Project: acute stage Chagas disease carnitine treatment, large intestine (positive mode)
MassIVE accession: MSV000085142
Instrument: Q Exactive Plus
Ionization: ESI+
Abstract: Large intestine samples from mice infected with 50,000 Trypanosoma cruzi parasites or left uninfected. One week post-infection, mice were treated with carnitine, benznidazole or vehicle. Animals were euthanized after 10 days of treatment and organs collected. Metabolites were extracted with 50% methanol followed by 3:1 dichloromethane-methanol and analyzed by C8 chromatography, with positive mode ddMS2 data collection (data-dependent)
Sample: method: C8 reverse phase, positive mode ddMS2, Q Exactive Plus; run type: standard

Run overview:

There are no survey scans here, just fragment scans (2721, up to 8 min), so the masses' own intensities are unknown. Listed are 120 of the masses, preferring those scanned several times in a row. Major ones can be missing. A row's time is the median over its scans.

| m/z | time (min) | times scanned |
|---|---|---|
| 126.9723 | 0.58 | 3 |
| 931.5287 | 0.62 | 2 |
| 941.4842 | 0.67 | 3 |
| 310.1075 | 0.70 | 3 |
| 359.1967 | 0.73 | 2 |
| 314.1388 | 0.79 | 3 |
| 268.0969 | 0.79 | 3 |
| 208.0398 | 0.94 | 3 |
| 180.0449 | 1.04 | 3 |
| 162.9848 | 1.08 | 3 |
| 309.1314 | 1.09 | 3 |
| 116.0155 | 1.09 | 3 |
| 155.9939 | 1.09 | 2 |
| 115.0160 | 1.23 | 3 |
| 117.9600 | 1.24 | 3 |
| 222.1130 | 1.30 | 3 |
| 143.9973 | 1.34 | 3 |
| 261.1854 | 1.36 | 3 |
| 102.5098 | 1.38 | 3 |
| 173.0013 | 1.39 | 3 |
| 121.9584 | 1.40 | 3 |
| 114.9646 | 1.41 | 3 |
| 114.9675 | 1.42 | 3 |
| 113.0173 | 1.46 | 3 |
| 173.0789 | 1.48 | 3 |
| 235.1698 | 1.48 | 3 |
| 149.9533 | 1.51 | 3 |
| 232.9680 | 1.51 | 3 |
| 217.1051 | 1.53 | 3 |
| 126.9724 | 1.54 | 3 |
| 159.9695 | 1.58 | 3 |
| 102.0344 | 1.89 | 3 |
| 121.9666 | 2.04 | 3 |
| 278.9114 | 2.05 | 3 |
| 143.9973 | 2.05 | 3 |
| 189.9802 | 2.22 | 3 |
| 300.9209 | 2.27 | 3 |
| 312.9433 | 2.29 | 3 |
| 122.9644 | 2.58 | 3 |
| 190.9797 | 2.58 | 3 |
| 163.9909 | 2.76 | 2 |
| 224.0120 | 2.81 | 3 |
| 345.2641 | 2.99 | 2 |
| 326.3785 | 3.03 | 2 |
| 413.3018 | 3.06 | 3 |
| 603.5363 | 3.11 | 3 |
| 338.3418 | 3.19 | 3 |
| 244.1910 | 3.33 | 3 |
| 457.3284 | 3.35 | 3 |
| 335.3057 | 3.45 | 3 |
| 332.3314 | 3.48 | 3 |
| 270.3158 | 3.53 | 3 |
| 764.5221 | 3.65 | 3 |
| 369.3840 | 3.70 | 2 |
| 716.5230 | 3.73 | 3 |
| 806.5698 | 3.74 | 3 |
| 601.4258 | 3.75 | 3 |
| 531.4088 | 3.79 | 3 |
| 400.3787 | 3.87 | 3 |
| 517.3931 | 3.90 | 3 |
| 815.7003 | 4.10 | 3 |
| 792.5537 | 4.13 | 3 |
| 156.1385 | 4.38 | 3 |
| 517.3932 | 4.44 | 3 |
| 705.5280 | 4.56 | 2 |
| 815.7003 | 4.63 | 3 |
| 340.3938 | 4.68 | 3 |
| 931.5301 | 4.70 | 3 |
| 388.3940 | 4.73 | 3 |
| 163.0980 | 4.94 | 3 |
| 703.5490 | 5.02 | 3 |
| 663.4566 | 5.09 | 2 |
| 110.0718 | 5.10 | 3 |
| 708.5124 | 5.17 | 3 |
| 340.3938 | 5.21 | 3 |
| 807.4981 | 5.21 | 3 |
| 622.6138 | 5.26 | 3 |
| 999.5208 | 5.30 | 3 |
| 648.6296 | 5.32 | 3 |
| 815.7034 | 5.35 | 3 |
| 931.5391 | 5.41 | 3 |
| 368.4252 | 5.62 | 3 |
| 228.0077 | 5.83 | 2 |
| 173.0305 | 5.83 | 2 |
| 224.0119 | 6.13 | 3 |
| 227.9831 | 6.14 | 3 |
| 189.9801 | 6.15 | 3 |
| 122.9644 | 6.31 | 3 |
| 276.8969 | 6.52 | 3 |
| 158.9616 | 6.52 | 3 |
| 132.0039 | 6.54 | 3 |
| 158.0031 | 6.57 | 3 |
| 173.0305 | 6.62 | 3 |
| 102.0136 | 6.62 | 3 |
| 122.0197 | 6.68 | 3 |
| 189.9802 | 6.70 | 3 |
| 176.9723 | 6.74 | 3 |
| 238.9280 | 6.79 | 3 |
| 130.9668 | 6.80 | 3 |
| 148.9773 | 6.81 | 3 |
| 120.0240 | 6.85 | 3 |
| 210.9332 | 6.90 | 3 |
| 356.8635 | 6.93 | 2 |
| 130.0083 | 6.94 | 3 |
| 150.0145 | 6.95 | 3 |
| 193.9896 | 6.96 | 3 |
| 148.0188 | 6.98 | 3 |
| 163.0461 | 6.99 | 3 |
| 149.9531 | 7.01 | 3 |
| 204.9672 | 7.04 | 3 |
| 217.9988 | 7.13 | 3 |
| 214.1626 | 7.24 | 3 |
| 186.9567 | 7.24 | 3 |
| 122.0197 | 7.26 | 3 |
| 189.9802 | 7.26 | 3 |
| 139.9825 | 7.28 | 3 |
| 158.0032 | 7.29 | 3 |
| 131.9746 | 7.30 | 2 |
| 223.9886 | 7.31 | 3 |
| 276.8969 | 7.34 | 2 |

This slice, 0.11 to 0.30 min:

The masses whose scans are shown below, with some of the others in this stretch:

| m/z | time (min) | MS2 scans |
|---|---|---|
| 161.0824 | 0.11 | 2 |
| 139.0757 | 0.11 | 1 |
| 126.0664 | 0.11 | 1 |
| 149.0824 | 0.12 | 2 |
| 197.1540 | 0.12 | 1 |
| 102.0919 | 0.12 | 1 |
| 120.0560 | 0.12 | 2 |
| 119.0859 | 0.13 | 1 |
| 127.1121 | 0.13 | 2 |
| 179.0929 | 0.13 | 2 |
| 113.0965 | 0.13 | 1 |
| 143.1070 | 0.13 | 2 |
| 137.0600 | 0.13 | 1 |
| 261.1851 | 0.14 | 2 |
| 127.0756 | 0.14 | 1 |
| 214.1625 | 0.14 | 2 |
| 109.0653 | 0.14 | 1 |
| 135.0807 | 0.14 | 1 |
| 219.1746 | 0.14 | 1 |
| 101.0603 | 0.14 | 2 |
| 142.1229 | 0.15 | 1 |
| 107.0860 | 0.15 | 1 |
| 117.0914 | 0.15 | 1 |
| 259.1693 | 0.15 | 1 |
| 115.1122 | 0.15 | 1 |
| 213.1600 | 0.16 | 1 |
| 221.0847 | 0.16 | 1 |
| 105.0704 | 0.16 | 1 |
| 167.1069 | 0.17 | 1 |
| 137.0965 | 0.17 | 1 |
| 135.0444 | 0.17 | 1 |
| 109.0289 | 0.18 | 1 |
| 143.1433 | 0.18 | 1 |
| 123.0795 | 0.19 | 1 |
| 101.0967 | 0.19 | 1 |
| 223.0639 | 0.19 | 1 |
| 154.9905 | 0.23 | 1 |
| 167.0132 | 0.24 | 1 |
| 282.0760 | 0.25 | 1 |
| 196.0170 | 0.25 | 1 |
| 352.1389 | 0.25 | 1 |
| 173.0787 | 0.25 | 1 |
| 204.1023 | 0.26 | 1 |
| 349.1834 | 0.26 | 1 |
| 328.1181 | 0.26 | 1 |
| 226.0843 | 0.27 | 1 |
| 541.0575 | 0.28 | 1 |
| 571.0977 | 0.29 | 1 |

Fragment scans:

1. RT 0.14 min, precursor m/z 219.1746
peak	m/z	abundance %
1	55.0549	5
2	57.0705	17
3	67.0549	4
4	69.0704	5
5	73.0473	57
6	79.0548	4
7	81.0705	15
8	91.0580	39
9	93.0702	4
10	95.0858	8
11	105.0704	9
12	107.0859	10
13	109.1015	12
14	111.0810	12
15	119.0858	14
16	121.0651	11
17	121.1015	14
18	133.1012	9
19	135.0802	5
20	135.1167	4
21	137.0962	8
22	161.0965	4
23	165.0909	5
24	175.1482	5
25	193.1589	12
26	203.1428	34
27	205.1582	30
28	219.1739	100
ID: The ion is C15H23O+. Estimated probability 1.00.
Annotated peaks: 55.0549 = C4H7+; 57.0705 = C4H9+; 67.0549 = C5H7+; 69.0704 = C5H9+; 79.0548 = C6H7+; 81.0705 = C6H9+; 93.0702 = C7H9+; 95.0858 = C7H11+; 105.0704 = C8H9+; 107.0859 = C8H11+; 109.1015 = C8H13+; 111.0810 = C7H11O+; 119.0858 = C9H11+; 121.0651 = C8H9O+ (C7H14 lost); 121.1015 = C9H13+ (C6H10O lost); 133.1012 = C10H13+ (C5H10O lost); 135.0802 = C9H11O+ (C6H12 lost); 135.1167 = C10H15+ (C5H8O lost); 137.0962 = C9H13O+ (C6H10 lost); 161.0965 = C11H13O+ (C4H10 lost); 175.1482 = C13H19+ (C2H4O lost); 193.1589 = C13H21O+ (C2H2 lost); 203.1428 = C14H19O+ (CH4 lost); 205.1582 = C14H21O+ (CH2 lost); 219.1739 = precursor

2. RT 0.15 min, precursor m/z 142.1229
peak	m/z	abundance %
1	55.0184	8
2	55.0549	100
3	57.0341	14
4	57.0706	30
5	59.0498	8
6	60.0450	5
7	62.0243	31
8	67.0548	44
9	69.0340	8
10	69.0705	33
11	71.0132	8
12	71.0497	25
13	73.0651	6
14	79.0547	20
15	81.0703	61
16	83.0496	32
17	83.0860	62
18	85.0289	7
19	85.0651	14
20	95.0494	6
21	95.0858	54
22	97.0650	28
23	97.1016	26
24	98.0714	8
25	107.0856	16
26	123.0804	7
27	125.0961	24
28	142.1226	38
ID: The ion is C8H16NO+. Estimated probability 1.00.
Annotated peaks: 55.0184 = C3H3O+ (C5H13N lost); 55.0549 = C4H7+ (C4H9NO lost); 57.0341 = C3H5O+ (C5H11N lost); 57.0706 = C4H9+ (C4H7NO lost); 59.0498 = C3H7O+ (C5H9N lost); 67.0548 = C5H7+ (C3H9NO lost); 69.0340 = C4H5O+ (C4H11N lost); 69.0705 = C5H9+ (C3H7NO lost); 71.0497 = C4H7O+ (C4H9N lost); 73.0651 = C4H9O+ (C4H7N lost); 79.0547 = C6H7+; 81.0703 = C6H9+ (C2H7NO lost); 83.0496 = C5H7O+ (C3H9N lost); 83.0860 = C6H11+ (C2H5NO lost); 85.0651 = C5H9O+ (C3H7N lost); 95.0858 = C7H11+ (CH5NO lost); 97.0650 = C6H9O+ (C2H7N lost); 97.1016 = C7H13+ (CH3NO lost); 107.0856 = C8H11+ (H2O + NH3 lost); 125.0961 = C8H13O+ (NH3 lost); 142.1226 = precursor

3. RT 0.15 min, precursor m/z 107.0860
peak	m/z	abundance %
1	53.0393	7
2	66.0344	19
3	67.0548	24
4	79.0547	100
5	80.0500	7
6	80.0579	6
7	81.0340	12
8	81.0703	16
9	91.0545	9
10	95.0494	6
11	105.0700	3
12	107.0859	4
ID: Ion formula probably C8H11+. Estimated probability 0.82.
Annotated peaks: 53.0393 = C4H5+ (C4H6 lost); 67.0548 = C5H7+ (C3H4 lost); 79.0547 = C6H7+ (C2H4 lost); 81.0703 = C6H9+ (C2H2 lost); 91.0545 = C7H7+ (CH4 lost); 107.0859 = precursor

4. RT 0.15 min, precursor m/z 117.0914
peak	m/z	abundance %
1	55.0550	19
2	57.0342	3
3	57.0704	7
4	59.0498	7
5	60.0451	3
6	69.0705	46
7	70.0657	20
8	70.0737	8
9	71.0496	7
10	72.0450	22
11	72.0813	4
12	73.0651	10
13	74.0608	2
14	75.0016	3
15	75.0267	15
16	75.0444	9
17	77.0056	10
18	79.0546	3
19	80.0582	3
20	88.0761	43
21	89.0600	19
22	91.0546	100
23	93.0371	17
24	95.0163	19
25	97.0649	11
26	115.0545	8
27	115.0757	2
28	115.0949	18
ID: Neutral losses: C2H4 to 89.0600. Small ions: 89.0600 C4H9O2+, 88.0761 C4H10NO+, 75.0444 C3H7O2+, 73.0651 C4H9O+, 72.0450 C3H6NO+, 71.0496 C4H7O+, 70.0657 C4H8N+, 69.0705 C5H9+, 59.0498 C3H7O+, 57.0704 C4H9+, 55.0550 C4H7+. Possible markers: 89.0600 (polyethylene glycol unit), 70.0657 (proline immonium). No confident formula. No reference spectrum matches.

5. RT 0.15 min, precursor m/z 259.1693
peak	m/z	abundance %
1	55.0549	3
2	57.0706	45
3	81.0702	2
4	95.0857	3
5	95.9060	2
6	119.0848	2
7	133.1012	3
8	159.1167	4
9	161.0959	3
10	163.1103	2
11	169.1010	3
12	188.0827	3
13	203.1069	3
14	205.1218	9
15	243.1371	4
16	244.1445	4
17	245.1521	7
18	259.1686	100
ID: The ion is C17H23O2+. Estimated probability 1.00.
Annotated peaks: 55.0549 = C4H7+; 57.0706 = C4H9+; 81.0702 = C6H9+; 95.0857 = C7H11+; 133.1012 = C10H13+; 159.1167 = C12H15+; 161.0959 = C11H13O+ (C6H10O lost); 169.1010 = C13H13+ (C4H10O2 lost); 203.1069 = C13H15O2+ (C4H8 lost); 259.1686 = precursor

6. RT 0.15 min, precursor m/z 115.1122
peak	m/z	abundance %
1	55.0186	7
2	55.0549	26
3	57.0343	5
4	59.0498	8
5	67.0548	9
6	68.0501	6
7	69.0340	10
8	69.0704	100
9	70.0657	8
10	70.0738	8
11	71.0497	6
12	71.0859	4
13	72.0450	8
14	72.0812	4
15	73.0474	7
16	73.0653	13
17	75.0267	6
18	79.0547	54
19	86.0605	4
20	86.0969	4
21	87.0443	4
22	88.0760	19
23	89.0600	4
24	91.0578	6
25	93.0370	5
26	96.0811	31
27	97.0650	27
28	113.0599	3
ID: Ion C7H15O+, likely [M+H]+ of C7H14O; structure open. Estimated probability 0.89.
Annotated peaks: 55.0549 = C4H7+ (C3H8O lost); 57.0343 = C3H5O+ (C4H10 lost); 59.0498 = C3H7O+ (C4H8 lost); 67.0548 = C5H7+; 69.0704 = C5H9+ (C2H6O lost); 71.0497 = C4H7O+ (C3H8 lost); 73.0653 = C4H9O+ (C3H6 lost)

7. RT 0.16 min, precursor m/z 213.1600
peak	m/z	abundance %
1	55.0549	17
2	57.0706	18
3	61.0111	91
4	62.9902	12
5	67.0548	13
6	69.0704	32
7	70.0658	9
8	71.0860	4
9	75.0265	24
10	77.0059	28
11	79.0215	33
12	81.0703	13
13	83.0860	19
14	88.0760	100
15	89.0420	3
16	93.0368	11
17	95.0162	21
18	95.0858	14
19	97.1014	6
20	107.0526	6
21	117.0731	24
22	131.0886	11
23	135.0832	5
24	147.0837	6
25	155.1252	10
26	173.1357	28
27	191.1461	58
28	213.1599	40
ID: Ion C11H21N2O2+, likely [M+H]+ of C11H20N2O2; structure open. Much of the strong signal is not assigned to this ion.

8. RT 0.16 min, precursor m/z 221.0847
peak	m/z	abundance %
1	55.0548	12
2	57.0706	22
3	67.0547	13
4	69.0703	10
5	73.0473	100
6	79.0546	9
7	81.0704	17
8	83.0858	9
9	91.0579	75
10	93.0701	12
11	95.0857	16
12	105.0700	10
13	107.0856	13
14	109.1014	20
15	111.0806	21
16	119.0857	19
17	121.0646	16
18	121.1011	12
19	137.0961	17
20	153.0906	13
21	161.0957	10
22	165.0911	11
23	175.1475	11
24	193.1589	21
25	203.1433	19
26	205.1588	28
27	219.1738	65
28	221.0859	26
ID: Small ions: 119.0857 C9H11+, 111.0806 C7H11O+, 109.1014 C8H13+, 107.0856 C8H11+, 105.0700 C8H9+, 95.0857 C7H11+, 93.0701 C7H9+, 83.0858 C6H11+, 81.0704 C6H9+, 79.0546 C6H7+, 69.0703 C5H9+, 67.0547 C5H7+, 57.0706 C4H9+, 55.0548 C4H7+. No confident formula. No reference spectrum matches.

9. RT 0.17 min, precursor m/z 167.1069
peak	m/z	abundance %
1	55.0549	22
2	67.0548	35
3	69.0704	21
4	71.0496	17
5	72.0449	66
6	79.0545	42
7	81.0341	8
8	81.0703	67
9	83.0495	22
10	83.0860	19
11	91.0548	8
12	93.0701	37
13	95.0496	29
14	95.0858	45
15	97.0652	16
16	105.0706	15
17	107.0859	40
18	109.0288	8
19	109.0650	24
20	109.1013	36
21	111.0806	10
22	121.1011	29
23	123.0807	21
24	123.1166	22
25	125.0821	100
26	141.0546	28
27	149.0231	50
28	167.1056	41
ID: Ion C10H15O2+, likely [M+H]+ of C10H14O2; structure open. Estimated probability 0.84.
Annotated peaks: 55.0549 = C4H7+; 67.0548 = C5H7+; 69.0704 = C5H9+ (C5H6O2 lost); 71.0496 = C4H7O+ (C6H8O lost); 79.0545 = C6H7+ (C4H8O2 lost); 81.0341 = C5H5O+ (C5H10O lost); 81.0703 = C6H9+ (C4H6O2 lost); 83.0495 = C5H7O+ (C5H8O lost); 83.0860 = C6H11+ (C4H4O2 lost); 91.0548 = C7H7+ (C3H8O2 lost); 93.0701 = C7H9+ (C3H6O2 lost); 95.0496 = C6H7O+ (C4H8O lost); 95.0858 = C7H11+ (C3H4O2 lost); 97.0652 = C6H9O+ (C4H6O lost); 105.0706 = C8H9+ (C2H6O2 lost); 107.0859 = C8H11+ (C2H4O2 lost); 109.0288 = C6H5O2+ (C4H10 lost); 109.0650 = C7H9O+ (C3H6O lost); 109.1013 = C8H13+ (C2H2O2 lost); 111.0806 = C7H11O+ (C3H4O lost); 121.1011 = C9H13+ (CH2O2 lost); 123.0807 = C8H11O+ (C2H4O lost); 123.1166 = C9H15+ (CO2 lost); 167.1056 = precursor

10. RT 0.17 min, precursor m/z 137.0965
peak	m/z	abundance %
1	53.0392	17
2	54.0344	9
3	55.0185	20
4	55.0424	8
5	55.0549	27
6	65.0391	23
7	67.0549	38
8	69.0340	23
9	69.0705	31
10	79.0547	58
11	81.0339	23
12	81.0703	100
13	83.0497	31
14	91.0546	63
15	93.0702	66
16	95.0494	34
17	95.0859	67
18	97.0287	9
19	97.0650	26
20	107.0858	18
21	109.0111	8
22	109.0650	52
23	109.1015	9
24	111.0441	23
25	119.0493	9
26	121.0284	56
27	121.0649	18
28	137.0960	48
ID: The ion is C9H13O+. Estimated probability 1.00.
Annotated peaks: 53.0392 = C4H5+ (C5H8O lost); 55.0185 = C3H3O+ (C6H10 lost); 55.0549 = C4H7+ (C5H6O lost); 65.0391 = C5H5+ (C4H8O lost); 67.0549 = C5H7+ (C4H6O lost); 69.0340 = C4H5O+ (C5H8 lost); 69.0705 = C5H9+ (C4H4O lost); 79.0547 = C6H7+ (C3H6O lost); 81.0339 = C5H5O+ (C4H8 lost); 81.0703 = C6H9+ (C3H4O lost); 83.0497 = C5H7O+ (C4H6 lost); 91.0546 = C7H7+ (C2H6O lost); 93.0702 = C7H9+ (C2H4O lost); 95.0494 = C6H7O+ (C3H6 lost); 95.0859 = C7H11+ (C2H2O lost); 97.0650 = C6H9O+ (C3H4 lost); 107.0858 = C8H11+ (CH2O lost); 109.0650 = C7H9O+ (C2H4 lost); 109.1015 = C8H13+ (CO lost); 121.0649 = C8H9O+ (CH4 lost); 137.0960 = precursor

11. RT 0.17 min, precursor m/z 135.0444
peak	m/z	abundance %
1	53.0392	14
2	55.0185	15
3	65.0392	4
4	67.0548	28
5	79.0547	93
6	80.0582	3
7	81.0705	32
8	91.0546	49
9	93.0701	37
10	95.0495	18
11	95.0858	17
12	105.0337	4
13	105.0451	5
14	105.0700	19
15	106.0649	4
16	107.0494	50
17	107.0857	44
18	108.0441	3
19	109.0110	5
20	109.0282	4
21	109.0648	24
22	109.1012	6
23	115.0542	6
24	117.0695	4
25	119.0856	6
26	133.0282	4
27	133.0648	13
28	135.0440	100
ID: The ion is C8H7O2+. Estimated probability 1.00.
Annotated peaks: 53.0392 = C4H5+ (C4H2O2 lost); 55.0185 = C3H3O+ (C5H4O lost); 65.0392 = C5H5+ (C3H2O2 lost); 79.0547 = C6H7+ (C2O2 lost); 91.0546 = C7H7+ (CO2 lost); 105.0337 = C7H5O+ (CH2O lost); 107.0494 = C7H7O+ (CO lost); 109.0282 = C6H5O2+ (C2H2 lost); 135.0440 = precursor

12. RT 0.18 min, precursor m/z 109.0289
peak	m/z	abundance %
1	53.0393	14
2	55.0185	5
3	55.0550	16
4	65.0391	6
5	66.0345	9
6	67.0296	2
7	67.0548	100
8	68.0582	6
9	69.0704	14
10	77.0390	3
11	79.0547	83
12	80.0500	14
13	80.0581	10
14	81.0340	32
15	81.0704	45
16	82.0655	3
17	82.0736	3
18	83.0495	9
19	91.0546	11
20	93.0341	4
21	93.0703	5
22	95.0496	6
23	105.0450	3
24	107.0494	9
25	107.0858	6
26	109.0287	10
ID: Ion formula probably C6H5O2+. Much of the strong signal is not assigned to this ion.

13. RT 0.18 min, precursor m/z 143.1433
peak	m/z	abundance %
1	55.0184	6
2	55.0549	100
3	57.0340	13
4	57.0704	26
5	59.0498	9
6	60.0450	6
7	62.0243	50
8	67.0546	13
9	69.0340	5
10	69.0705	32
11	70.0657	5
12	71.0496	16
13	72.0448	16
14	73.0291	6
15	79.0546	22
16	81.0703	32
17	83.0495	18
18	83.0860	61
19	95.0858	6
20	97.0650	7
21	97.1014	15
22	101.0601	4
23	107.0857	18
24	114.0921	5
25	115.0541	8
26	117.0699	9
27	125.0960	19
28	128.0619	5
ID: Ion C9H19O+, likely [M+H]+ of C9H18O; structure open. Estimated probability 0.92.
Annotated peaks: 55.0549 = C4H7+ (C5H12O lost); 57.0340 = C3H5O+ (C6H14 lost); 57.0704 = C4H9+ (C5H10O lost); 59.0498 = C3H7O+ (C6H12 lost); 67.0546 = C5H7+; 69.0705 = C5H9+ (C4H10O lost); 71.0496 = C4H7O+ (C5H12 lost); 81.0703 = C6H9+; 83.0860 = C6H11+ (C3H8O lost); 95.0858 = C7H11+; 97.1014 = C7H13+ (C2H6O lost)

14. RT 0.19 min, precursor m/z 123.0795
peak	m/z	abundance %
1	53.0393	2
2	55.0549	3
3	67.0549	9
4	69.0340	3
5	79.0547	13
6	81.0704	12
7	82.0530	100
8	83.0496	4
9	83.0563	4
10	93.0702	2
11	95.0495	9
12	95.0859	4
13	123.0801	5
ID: The ion is C8H11O+. Much of the strong signal is not assigned to this ion.

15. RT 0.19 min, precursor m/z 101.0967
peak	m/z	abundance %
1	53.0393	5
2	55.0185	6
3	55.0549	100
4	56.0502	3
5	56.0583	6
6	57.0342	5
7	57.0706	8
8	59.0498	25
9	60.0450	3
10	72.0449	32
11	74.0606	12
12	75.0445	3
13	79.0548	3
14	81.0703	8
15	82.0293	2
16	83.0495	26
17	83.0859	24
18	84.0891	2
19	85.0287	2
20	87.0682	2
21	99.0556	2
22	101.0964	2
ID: Ion C6H13O+, likely [M+H]+ of C6H12O; structure open. Estimated probability 0.93.
Annotated peaks: 53.0393 = C4H5+; 55.0549 = C4H7+ (C2H6O lost); 57.0342 = C3H5O+ (C3H8 lost); 57.0706 = C4H9+ (C2H4O lost); 59.0498 = C3H7O+ (C3H6 lost); 83.0859 = C6H11+ (H2O lost); 101.0964 = precursor
Candidates for C6H12O [M+H]+, with the chance of each: 3-Hexen-1-ol, CCC=CCCO, p=0.27; 1-hexen-3-ol, C=CC(O)CCC, p=0.07; Methyl isobutyl ketone, CC(=O)CC(C)C, p=0.06; 3-Methyl-1-penten-3-ol, C=CC(C)(O)CC, p=0.05; not listed, p=0.55

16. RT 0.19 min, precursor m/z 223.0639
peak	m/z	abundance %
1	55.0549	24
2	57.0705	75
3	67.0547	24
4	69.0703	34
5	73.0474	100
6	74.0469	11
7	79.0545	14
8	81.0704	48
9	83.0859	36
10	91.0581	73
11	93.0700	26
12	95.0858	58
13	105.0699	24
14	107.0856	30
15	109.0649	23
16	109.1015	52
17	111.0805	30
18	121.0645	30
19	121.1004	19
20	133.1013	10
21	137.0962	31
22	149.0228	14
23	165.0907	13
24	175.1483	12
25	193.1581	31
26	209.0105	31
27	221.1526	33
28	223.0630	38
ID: Small ions: 109.0649 C7H9O+, 107.0856 C8H11+, 105.0699 C8H9+, 95.0858 C7H11+, 93.0700 C7H9+, 83.0859 C6H11+, 81.0704 C6H9+, 79.0545 C6H7+, 69.0703 C5H9+, 67.0547 C5H7+, 57.0705 C4H9+, 55.0549 C4H7+. No confident formula. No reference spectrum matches.

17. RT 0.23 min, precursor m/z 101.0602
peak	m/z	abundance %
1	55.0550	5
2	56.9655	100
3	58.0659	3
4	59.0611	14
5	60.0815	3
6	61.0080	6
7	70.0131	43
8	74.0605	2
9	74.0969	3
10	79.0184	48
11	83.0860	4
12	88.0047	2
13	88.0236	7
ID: Ion C5H9O2+, likely [M+H]+ of C5H8O2; structure open. Much of the strong signal is not assigned to this ion.

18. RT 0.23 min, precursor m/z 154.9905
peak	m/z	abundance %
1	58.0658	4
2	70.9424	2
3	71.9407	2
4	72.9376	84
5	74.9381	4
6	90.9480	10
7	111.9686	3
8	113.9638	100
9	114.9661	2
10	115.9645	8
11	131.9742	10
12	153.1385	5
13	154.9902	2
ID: Reads as inorganic or metal-containing ion. Estimated probability 0.80.

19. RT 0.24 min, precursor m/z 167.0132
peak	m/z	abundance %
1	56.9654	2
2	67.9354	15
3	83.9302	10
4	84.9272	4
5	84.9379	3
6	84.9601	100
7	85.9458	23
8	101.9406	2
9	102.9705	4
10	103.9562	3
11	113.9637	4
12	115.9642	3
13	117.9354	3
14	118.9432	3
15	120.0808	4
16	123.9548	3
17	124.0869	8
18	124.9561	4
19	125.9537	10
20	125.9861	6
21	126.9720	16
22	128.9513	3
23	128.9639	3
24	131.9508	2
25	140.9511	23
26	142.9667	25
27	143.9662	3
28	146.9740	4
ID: Reads as inorganic or metal-containing ion. Estimated probability 0.80.

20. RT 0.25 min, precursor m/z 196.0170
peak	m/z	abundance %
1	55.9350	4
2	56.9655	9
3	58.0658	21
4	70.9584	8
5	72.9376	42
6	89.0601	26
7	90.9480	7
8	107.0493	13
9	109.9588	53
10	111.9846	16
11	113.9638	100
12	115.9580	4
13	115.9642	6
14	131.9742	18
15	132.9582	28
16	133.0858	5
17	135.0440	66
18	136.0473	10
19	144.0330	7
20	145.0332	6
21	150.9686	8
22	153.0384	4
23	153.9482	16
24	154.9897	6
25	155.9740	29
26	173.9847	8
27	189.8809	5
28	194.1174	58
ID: Reads as iron adduct ion (FeC6H10N3O+). Estimated probability 0.94.

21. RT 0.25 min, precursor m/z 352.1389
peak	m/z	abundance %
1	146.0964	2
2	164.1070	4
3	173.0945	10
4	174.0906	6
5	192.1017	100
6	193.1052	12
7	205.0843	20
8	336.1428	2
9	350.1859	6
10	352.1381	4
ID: No confident formula. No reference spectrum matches.

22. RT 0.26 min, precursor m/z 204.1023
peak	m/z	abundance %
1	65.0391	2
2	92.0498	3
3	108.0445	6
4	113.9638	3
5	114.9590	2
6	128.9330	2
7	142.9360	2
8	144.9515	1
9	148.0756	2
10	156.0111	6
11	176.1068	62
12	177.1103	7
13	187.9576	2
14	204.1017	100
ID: Neutral losses: CO to 176.1068. Tentative formulas, best first: C12H14NO2+ 0.90. If right, neutral C12H13NO2, [M+H]+. If C12H14NO2+: assigned product ions: 176.1068 C11H14NO+, 108.0445 C6H6NO+, 92.0498 C6H6N+. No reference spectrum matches.

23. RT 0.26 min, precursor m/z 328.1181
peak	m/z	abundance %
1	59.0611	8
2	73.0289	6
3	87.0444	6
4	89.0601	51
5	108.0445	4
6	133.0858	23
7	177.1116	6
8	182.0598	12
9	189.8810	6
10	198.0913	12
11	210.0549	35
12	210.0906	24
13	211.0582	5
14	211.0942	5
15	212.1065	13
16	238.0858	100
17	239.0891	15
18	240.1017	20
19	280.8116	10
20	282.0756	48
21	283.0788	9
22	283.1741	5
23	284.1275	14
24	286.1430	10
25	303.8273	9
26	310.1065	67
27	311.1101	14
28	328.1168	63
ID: Ion C18H18NO5+, likely [M+H]+ of C18H17NO5; structure open. Estimated probability 0.73.
Annotated peaks: 73.0289 = C3H5O2+; 87.0444 = C4H7O2+; 108.0445 = C6H6NO+; 182.0598 = C12H8NO+; 198.0913 = C13H12NO+; 210.0549 = C13H8NO2+; 212.1065 = C14H14NO+; 238.0858 = C15H12NO2+ (C3H6O3 lost); 240.1017 = C15H14NO2+ (C3H4O3 lost); 282.0756 = C16H12NO4+ (C2H6O lost); 284.1275 = C17H18NO3+ (CO2 lost); 328.1168 = precursor

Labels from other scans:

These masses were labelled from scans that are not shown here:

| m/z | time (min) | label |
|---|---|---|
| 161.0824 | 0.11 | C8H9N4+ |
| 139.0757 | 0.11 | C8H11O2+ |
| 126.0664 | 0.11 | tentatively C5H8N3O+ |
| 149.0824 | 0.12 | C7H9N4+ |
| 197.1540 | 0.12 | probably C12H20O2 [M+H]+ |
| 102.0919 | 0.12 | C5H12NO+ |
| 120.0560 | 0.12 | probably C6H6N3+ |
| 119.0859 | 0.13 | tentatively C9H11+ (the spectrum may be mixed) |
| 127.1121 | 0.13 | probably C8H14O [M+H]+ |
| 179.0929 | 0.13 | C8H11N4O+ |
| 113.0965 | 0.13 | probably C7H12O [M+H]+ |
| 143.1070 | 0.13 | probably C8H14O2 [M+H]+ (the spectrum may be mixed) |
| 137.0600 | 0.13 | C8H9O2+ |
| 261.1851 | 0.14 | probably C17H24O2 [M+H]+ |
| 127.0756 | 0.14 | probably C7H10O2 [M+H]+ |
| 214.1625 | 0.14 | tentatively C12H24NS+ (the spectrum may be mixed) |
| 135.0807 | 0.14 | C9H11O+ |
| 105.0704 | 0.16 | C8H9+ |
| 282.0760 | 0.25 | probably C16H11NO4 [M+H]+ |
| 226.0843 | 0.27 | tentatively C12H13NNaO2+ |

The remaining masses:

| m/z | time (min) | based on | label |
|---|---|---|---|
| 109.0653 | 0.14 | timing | probably [M+H-H2O]+ of the molecule that gives 127.0756 (C7H10O2) |
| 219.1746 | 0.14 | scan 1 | C15H23O+ |
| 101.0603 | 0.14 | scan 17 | probably C5H8O2 [M+H]+ (the spectrum may be mixed) |
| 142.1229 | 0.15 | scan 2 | C8H16NO+ |
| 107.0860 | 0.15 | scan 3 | tentatively C8H11+ |
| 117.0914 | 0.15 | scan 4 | unknown |
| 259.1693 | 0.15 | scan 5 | C17H23O2+ |
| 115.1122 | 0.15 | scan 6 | probably C7H14O [M+H]+ |
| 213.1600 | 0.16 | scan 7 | probably C11H20N2O2 [M+H]+ (the spectrum may be mixed) |
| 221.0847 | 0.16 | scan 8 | unknown |
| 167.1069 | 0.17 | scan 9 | probably C10H14O2 [M+H]+ |
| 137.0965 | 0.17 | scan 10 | C9H13O+ |
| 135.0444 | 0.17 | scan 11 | C8H7O2+ |
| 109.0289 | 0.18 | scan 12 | tentatively C6H5O2+ (the spectrum may be mixed) |
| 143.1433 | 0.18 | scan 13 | probably C9H18O [M+H]+ |
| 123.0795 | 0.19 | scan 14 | probably C8H11O+ (the spectrum may be mixed) |
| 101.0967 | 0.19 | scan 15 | probably C6H12O [M+H]+ |
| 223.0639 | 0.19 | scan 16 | unknown |
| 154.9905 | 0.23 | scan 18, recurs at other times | probably an inorganic or metal-containing ion (perhaps background, or a peak's tail) |
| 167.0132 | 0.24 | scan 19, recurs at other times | probably an inorganic or metal-containing ion (perhaps background, or a peak's tail) |
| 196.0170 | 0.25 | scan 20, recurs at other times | probably an iron adduct ion (perhaps background, or a peak's tail) |
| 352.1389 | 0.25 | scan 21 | unknown |
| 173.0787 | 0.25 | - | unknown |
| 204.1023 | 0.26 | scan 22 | unknown |
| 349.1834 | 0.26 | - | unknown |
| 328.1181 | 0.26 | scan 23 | probably C18H17NO5 [M+H]+ |
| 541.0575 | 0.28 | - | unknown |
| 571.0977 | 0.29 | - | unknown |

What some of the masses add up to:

- At 0.14 min, 2 masses probably come from one molecule, C7H10O2: 127.0756 [M+H]+ and 109.0653 [M+H-H2O]+.